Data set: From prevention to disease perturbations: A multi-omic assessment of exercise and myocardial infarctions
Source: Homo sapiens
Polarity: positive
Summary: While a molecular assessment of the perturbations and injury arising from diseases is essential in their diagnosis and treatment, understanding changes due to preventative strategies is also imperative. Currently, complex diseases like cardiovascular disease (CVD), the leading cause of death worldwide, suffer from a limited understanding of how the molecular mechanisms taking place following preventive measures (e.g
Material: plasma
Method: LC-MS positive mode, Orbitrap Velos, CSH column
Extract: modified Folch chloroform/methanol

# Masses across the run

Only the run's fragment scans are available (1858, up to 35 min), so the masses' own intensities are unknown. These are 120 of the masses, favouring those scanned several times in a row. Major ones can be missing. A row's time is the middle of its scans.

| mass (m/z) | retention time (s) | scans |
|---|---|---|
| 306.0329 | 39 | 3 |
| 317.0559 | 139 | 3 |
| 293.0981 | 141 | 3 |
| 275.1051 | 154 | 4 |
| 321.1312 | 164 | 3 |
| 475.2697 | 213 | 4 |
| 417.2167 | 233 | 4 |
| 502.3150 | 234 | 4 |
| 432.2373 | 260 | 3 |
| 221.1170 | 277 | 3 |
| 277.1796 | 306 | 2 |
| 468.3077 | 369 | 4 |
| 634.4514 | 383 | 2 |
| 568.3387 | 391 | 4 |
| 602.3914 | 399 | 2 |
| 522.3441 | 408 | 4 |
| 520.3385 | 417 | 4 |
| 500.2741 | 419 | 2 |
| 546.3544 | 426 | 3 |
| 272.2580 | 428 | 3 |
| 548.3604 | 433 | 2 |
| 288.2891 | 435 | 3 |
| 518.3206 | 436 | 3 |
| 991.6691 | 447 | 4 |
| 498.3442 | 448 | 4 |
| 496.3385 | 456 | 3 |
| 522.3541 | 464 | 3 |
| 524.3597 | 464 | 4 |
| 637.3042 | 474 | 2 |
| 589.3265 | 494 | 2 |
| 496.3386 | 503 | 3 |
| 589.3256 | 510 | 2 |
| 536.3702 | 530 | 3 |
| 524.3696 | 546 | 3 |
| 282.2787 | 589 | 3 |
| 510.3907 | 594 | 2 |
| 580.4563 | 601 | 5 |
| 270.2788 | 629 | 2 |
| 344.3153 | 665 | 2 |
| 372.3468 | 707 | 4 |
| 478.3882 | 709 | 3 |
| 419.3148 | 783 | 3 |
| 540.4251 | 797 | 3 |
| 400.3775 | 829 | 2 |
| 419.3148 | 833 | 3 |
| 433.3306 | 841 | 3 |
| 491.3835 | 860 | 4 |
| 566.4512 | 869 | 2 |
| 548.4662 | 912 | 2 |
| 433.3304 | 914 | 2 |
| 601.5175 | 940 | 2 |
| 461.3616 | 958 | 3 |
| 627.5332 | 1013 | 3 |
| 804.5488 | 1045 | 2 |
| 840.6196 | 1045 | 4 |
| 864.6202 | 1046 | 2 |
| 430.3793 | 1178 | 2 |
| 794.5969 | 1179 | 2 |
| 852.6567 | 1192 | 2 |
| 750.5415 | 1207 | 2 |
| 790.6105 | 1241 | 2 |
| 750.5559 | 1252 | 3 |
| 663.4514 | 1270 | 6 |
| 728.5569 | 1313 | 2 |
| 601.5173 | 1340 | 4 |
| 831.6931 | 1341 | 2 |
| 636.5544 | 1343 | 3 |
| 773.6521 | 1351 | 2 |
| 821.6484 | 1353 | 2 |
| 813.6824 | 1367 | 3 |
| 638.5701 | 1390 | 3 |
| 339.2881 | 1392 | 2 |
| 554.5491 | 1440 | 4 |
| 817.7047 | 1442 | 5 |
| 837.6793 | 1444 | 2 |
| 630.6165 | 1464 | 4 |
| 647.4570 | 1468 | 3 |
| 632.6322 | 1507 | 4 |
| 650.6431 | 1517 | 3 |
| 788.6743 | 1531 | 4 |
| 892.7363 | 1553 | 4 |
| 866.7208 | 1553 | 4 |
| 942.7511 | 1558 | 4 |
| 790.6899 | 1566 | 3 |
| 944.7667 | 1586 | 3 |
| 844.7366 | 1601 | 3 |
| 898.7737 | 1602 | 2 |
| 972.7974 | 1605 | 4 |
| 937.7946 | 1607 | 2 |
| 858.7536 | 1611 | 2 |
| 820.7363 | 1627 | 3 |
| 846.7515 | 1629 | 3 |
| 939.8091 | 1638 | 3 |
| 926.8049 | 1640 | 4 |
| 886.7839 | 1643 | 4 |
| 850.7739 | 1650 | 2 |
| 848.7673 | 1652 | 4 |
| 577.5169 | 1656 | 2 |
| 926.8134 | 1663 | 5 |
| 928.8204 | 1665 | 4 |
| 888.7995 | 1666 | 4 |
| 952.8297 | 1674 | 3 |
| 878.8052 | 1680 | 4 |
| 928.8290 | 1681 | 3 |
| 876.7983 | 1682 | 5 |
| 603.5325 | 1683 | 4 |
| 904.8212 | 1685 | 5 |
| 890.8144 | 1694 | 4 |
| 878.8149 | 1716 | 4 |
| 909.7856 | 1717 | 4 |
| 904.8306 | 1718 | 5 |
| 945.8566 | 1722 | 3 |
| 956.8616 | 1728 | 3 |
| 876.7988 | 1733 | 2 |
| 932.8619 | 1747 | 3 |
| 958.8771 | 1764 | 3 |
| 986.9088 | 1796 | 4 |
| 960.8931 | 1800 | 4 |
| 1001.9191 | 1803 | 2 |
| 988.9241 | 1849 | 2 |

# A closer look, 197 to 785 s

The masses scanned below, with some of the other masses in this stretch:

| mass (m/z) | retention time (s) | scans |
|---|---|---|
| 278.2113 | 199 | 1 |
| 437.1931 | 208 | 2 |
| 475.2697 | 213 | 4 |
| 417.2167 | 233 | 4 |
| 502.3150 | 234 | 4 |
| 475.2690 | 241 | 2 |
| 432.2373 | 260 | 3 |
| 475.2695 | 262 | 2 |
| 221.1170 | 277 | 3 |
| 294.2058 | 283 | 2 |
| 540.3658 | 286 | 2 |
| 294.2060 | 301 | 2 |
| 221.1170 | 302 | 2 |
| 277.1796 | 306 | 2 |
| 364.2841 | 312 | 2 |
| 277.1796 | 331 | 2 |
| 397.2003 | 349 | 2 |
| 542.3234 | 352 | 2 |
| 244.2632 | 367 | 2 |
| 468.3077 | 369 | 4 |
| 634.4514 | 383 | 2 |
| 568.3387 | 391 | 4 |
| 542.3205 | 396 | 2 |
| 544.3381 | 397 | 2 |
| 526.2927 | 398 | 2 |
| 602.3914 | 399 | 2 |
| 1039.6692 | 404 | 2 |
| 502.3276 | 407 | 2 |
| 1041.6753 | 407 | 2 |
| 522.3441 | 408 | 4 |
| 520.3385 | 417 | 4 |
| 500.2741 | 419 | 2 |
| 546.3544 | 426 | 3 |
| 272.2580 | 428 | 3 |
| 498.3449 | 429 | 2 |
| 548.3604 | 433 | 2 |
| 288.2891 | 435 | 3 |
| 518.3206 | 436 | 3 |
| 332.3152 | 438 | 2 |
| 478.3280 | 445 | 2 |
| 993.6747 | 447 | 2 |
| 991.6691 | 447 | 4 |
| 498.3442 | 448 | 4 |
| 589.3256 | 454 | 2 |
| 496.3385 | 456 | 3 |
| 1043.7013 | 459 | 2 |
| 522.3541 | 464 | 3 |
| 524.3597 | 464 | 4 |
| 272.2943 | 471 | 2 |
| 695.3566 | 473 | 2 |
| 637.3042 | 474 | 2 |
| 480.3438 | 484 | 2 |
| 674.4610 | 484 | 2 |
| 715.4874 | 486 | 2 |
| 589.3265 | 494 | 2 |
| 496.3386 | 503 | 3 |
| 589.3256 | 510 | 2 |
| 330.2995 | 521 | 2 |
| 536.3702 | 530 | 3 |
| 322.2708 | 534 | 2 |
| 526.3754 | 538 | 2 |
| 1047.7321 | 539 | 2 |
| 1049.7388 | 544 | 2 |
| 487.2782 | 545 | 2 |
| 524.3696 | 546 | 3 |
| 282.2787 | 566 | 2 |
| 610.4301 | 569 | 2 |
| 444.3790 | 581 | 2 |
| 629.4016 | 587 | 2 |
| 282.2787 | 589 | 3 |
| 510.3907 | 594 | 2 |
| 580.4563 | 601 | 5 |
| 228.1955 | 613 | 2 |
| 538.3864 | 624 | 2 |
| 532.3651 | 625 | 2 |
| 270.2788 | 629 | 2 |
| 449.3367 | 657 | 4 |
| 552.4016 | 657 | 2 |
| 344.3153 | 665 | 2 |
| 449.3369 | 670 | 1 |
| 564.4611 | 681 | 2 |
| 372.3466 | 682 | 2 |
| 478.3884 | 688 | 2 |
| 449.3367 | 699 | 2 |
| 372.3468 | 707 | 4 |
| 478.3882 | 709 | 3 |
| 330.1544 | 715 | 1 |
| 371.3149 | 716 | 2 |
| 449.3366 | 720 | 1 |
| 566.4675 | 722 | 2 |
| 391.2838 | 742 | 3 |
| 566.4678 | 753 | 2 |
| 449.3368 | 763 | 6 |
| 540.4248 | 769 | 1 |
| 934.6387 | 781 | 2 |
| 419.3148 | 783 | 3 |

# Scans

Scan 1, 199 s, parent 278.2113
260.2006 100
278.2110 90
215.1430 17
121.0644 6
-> Precursor loses H2O to 260.2006. [M+H]+ of C17H27NO2, probably Venlafaxine, COc1ccc(C(CN(C)C)C2(O)CCCCC2)cc1. Class: Phenol ethers.
Structure candidates for C17H27NO2 [M+H]+, most likely first:
  88% Venlafaxine, COc1ccc(C(CN(C)C)C2(O)CCCCC2)cc1
  12% other

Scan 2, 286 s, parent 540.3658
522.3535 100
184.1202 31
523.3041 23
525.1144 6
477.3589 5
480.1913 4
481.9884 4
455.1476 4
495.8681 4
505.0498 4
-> [M+H]+ of C26H54NO8P; a weak lead is CCCCCCCCCCCCCCCCCC(=O)OCC(COP(=O)([O-])OCC[N+](C)(C)C)OO or something close to it. This scan alone may not settle the call.

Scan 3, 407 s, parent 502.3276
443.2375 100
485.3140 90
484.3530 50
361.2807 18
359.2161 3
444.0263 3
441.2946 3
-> Best ion formula, uncertain: C26H49NO6P+. This scan alone may not settle the call. Much of the strong signal is not assigned to this ion.

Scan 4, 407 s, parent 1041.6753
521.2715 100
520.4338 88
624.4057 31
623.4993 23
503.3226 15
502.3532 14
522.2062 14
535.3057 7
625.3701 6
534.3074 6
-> Best ion formula, uncertain: C52H101N2O14P2+. What was isolated is the M+2 isotope of that ion.

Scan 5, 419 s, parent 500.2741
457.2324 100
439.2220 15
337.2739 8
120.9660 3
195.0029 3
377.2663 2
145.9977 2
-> Tentatively the lipid LPE 18:2 (C23H44NO7P, [M+Na]+).

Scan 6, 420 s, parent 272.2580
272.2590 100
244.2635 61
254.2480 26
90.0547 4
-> Precursor loses H2O to 254.2480, CO to 244.2635. C16H34NO2+; most likely C16H33NO2 as [M+H]+. No structure assigned.

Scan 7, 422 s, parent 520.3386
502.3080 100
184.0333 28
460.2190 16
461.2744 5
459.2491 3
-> The ion is C26H51NO7P+. This scan alone may not settle the call.

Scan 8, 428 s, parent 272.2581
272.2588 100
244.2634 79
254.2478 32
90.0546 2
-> Precursor loses H2O to 254.2478, CO to 244.2634. C16H34NO2+; most likely C16H33NO2 as [M+H]+. No structure assigned.

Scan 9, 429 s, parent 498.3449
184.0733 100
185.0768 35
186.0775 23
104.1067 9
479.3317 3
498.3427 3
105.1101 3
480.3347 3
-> Best ion formula, uncertain: C24H51NO7P+. What was isolated is the M+2 isotope of that ion.

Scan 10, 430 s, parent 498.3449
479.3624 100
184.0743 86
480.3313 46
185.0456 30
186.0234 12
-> Best ion formula, uncertain: C24H51NO7P+. What was isolated is the M+2 isotope of that ion.

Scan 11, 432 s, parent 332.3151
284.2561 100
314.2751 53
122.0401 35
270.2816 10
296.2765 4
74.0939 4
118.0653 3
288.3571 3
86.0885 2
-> Best ion formula, uncertain: C19H42NO3+. This scan alone may not settle the call.

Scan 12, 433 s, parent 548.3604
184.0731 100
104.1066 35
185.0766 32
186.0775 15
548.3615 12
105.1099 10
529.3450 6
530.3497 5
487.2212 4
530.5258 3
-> Tentatively the lipid LPC 20:3 (C28H52NO7P, [M+H]+). What was isolated is the M+2 isotope of that ion.

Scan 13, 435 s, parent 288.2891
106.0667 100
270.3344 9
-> The ion is C17H38NO2+. Much of the strong signal is not assigned to this ion.

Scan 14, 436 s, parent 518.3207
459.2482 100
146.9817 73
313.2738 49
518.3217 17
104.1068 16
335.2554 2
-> Precursor loses C3H9N to 459.2482. Tentatively the lipid LPC 16:0 (C24H50NO7P, [M+Na]+).

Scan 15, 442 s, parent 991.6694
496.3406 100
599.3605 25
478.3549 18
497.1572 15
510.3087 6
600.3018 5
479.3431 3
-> The ion is C48H101N2O14P2+. This scan alone may not settle the call.

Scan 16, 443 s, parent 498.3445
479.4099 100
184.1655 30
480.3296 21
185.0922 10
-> Best ion formula, uncertain: C24H51NO7P+. What was isolated is the M+2 isotope of that ion.

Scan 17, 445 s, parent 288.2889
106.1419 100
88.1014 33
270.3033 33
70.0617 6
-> Best ion formula, uncertain: C17H38NO2+. Much of the strong signal is not assigned to this ion.

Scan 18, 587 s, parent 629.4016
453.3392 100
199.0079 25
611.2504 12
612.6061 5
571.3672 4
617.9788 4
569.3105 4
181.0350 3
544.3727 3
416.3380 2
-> The ion is C35H58NaO8+. This scan alone may not settle the call.

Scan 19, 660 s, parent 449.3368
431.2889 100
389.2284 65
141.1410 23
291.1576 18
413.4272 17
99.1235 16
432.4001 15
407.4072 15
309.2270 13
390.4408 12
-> Best ion formula, uncertain: C26H45N2O4+. This scan alone may not settle the call. Much of the strong signal is not assigned to this ion.

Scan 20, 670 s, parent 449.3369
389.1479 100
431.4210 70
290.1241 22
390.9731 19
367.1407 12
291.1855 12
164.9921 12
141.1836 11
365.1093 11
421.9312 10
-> Best ion formula, uncertain: C26H45N2O4+. This scan alone may not settle the call. Much of the strong signal is not assigned to this ion.

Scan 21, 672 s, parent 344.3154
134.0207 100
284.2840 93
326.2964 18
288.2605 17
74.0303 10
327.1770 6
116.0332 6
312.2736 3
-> Best ion formula, uncertain: C20H42NO3+.

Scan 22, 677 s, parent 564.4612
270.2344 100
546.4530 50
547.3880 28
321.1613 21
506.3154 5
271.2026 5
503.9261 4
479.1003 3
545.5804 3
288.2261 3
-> Precursor loses H2O to 546.4530. Ranked ion formulas (unconfirmed): C34H62NO5+, score 0.82. If right, neutral C34H61NO5, [M+H]+. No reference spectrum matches.

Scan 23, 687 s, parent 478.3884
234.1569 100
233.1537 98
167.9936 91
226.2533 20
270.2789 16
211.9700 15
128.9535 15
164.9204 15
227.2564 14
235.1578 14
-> Best ion formula, uncertain: C29H52NO4+. This scan alone may not settle the call.

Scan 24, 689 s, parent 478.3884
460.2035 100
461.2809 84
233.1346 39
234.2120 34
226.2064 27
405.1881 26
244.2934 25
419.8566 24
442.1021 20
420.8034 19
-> Best ion formula, uncertain: C29H52NO4+. This scan alone may not settle the call. Much of the strong signal is not assigned to this ion.

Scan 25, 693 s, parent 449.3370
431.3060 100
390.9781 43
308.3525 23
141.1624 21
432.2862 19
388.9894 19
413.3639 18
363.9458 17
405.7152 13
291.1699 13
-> Best ion formula, uncertain: C26H45N2O4+. This scan alone may not settle the call. Much of the strong signal is not assigned to this ion.

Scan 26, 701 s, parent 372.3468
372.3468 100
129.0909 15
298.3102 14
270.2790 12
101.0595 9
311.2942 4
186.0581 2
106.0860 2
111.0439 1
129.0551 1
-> Best ion formula, uncertain: C22H46NO3+. This scan alone may not settle the call.

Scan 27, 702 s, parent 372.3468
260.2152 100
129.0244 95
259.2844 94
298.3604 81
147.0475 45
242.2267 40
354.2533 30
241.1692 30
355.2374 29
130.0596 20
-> Best ion formula, uncertain: C22H46NO3+. This scan alone may not settle the call. Much of the strong signal is not assigned to this ion.

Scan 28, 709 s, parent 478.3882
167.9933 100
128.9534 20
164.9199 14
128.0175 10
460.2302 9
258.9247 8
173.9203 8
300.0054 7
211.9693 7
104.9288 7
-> Best ion formula, uncertain: C29H52NO4+. This scan alone may not settle the call. Much of the strong signal is not assigned to this ion.

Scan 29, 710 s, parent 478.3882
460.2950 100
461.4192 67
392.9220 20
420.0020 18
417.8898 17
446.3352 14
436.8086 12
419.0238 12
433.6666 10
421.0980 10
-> Best ion formula, uncertain: C29H52NO4+. Much of the strong signal is not assigned to this ion.

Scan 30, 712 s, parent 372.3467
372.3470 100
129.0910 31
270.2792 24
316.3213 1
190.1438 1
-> Best ion formula, uncertain: C22H46NO3+. This scan alone may not settle the call.

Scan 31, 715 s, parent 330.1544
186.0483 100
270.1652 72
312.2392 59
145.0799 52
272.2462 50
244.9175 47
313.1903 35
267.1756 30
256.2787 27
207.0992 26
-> No confident formula. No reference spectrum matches.

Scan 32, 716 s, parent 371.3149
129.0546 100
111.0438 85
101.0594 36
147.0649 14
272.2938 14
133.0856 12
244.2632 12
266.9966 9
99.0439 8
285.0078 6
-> [M+H]+ of C22H42O4, probably Di(2-ethylhexyl) adipate, CCCCC(CC)COC(=O)CCCCC(=O)OCC(CC)CCCC.
Structure candidates for C22H42O4 [M+H]+, most likely first:
  73% Di(2-ethylhexyl) adipate, CCCCC(CC)COC(=O)CCCCC(=O)OCC(CC)CCCC
  7% Dioctyl adipate, CCCCCCCCOC(=O)CCCCC(=O)OCCCCCCCC
  20% other

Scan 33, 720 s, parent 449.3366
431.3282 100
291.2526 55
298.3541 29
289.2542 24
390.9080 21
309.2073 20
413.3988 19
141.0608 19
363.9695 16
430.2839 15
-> Precursor loses H2O to 431.3282. Best ion formula, uncertain: C26H45N2O4+.

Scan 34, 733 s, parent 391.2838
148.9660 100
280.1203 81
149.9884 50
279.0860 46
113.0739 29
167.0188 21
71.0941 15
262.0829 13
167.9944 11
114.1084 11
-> The ion is C24H39O4+. This scan alone may not settle the call. Much of the strong signal is not assigned to this ion.

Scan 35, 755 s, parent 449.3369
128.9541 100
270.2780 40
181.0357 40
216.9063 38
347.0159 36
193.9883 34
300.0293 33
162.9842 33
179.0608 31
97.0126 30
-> Best ion formula, uncertain: C26H45N2O4+. This scan alone may not settle the call.

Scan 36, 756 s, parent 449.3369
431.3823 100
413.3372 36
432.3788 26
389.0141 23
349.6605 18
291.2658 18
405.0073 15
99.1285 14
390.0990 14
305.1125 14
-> Best ion formula, uncertain: C26H45N2O4+. This scan alone may not settle the call. Much of the strong signal is not assigned to this ion.

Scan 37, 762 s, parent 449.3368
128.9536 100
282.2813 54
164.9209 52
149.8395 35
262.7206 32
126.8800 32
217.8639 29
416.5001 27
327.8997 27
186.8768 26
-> Best ion formula, uncertain: C26H45N2O4+. This scan alone may not settle the call.

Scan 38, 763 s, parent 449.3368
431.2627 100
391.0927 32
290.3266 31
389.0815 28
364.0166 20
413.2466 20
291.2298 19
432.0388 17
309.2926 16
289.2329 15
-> Best ion formula, uncertain: C26H45N2O4+. This scan alone may not settle the call. Much of the strong signal is not assigned to this ion.

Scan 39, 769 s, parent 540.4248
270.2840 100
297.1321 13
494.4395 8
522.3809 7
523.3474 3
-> Best ion formula, uncertain: C31H58NO6+. This scan alone may not settle the call. Much of the strong signal is not assigned to this ion.

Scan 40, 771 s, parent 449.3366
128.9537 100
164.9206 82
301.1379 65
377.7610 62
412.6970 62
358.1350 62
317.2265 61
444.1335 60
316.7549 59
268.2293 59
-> Best ion formula, uncertain: C26H45N2O4+. This scan alone may not settle the call.

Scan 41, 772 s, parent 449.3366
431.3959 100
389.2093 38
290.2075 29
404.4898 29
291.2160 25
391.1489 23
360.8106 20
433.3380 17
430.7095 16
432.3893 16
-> Best ion formula, uncertain: C26H45N2O4+. This scan alone may not settle the call. Much of the strong signal is not assigned to this ion.

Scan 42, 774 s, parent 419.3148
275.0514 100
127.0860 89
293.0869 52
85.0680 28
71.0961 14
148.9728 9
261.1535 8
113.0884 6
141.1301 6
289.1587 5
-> Best ion formula, uncertain: C26H43O4+. This scan alone may not settle the call. Much of the strong signal is not assigned to this ion.

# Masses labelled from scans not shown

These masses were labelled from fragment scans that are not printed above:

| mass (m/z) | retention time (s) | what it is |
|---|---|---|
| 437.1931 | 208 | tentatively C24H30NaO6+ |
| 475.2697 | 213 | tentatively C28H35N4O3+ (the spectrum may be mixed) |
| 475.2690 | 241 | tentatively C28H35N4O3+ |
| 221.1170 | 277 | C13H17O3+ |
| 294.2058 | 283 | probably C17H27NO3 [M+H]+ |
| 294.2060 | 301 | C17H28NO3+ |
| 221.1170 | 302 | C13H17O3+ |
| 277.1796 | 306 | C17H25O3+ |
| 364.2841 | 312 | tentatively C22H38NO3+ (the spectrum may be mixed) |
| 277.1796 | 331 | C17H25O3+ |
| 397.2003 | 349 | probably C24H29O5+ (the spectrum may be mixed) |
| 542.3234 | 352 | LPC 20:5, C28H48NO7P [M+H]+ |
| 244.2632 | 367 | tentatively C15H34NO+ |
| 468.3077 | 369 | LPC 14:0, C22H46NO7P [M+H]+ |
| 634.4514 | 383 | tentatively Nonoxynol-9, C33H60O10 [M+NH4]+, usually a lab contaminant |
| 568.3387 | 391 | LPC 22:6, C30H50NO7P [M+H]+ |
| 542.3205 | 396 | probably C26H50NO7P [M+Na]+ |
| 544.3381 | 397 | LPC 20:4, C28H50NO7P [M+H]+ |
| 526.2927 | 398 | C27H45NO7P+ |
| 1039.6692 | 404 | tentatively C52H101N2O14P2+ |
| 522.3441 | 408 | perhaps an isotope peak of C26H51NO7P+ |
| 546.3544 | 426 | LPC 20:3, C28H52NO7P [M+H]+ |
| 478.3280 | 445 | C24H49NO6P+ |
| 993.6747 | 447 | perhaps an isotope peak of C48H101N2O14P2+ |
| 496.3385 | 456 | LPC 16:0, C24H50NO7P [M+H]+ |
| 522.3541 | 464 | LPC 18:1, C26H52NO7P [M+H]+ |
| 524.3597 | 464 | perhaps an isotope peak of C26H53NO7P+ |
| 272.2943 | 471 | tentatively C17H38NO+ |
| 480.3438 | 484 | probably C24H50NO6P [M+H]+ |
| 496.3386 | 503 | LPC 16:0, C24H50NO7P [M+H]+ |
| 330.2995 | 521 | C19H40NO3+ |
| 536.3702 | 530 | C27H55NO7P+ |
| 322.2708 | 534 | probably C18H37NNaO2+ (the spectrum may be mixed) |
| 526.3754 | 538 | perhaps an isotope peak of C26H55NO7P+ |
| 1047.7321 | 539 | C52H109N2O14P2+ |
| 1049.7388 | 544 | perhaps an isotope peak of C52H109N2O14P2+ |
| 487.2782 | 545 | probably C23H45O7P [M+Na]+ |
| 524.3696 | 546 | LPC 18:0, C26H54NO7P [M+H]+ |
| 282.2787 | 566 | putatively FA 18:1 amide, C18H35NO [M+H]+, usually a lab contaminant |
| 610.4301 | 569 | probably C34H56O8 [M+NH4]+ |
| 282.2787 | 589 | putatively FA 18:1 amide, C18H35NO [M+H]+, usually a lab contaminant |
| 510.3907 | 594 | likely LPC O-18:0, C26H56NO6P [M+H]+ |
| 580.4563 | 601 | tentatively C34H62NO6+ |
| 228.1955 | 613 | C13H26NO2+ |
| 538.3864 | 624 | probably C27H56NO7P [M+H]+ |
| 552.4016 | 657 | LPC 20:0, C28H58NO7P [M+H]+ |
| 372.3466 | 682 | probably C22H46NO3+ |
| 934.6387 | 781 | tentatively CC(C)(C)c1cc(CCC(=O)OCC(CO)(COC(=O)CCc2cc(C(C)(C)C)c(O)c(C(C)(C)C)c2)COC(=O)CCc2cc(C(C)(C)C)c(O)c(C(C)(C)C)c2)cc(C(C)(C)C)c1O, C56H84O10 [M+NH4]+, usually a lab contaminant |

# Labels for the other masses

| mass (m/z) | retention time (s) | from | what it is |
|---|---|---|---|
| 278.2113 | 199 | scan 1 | likely Venlafaxine, C17H27NO2 [M+H]+ |
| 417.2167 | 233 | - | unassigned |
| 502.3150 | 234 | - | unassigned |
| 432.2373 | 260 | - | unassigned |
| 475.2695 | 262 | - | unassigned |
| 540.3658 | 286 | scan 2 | tentatively CCCCCCCCCCCCCCCCCC(=O)OCC(COP(=O)([O-])OCC[N+](C)(C)C)OO or an isomer, C26H54NO8P [M+H]+ |
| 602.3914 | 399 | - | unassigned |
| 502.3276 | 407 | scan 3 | tentatively C26H49NO6P+ (the spectrum may be mixed) |
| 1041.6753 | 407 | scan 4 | perhaps an isotope peak of C52H101N2O14P2+ |
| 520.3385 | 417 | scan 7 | probably C26H51NO7P+ |
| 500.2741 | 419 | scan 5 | tentatively LPE 18:2, C23H44NO7P [M+Na]+ |
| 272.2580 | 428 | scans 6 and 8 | probably C16H33NO2 [M+H]+ |
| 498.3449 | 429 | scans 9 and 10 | perhaps an isotope peak of C24H51NO7P+ |
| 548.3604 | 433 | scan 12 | perhaps an isotope peak of C28H53NO7P+ |
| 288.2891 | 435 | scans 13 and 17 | probably C17H38NO2+ (the spectrum may be mixed) |
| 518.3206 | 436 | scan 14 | tentatively LPC 16:0, C24H50NO7P [M+Na]+ |
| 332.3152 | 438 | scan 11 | tentatively C19H42NO3+ |
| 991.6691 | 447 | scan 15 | probably C48H101N2O14P2+ |
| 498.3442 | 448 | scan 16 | perhaps an isotope peak of C24H51NO7P+ |
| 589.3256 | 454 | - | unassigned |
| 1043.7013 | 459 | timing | probably [2M+H]+ of the molecule that gives 522.3541 (LPC 18:1) |
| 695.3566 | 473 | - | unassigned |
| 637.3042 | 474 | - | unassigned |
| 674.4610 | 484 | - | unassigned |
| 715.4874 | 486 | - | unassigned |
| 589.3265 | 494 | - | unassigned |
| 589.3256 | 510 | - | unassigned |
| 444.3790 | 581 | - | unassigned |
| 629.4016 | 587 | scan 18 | probably C35H58NaO8+ |
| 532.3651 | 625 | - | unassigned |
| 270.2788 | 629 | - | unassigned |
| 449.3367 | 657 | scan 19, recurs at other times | tentatively C26H45N2O4+ (the spectrum may be mixed) (perhaps background, or a peak's tail) |
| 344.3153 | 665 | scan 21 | tentatively C20H42NO3+ |
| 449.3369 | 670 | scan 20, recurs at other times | tentatively C26H45N2O4+ (the spectrum may be mixed) (perhaps background, or a peak's tail) |
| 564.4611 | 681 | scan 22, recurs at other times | unassigned (perhaps background, or a peak's tail) |
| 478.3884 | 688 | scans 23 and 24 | tentatively C29H52NO4+ |
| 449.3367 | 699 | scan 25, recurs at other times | tentatively C26H45N2O4+ (the spectrum may be mixed) (perhaps background, or a peak's tail) |
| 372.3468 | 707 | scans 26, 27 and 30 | tentatively C22H46NO3+ |
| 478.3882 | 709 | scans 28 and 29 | tentatively C29H52NO4+ (the spectrum may be mixed) |
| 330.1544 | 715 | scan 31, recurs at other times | unassigned (perhaps background, or a peak's tail) |
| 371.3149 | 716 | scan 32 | likely Di(2-ethylhexyl) adipate, C22H42O4 [M+H]+, usually a lab contaminant |
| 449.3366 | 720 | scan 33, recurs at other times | tentatively C26H45N2O4+ (perhaps background, or a peak's tail) |
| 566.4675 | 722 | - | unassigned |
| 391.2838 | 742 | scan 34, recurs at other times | probably C24H39O4+ (the spectrum may be mixed) (perhaps background, or a peak's tail) |
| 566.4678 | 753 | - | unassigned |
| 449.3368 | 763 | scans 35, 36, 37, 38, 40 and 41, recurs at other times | tentatively C26H45N2O4+ (perhaps background, or a peak's tail) |
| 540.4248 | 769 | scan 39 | tentatively C31H58NO6+ (the spectrum may be mixed) |
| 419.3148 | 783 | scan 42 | tentatively C26H43O4+ (the spectrum may be mixed) |

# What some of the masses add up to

- At 464 s, 2 masses probably come from one molecule, LPC 18:1 (C26H52NO7P): 522.3541 [M+H]+ and 1043.7013 [2M+H]+.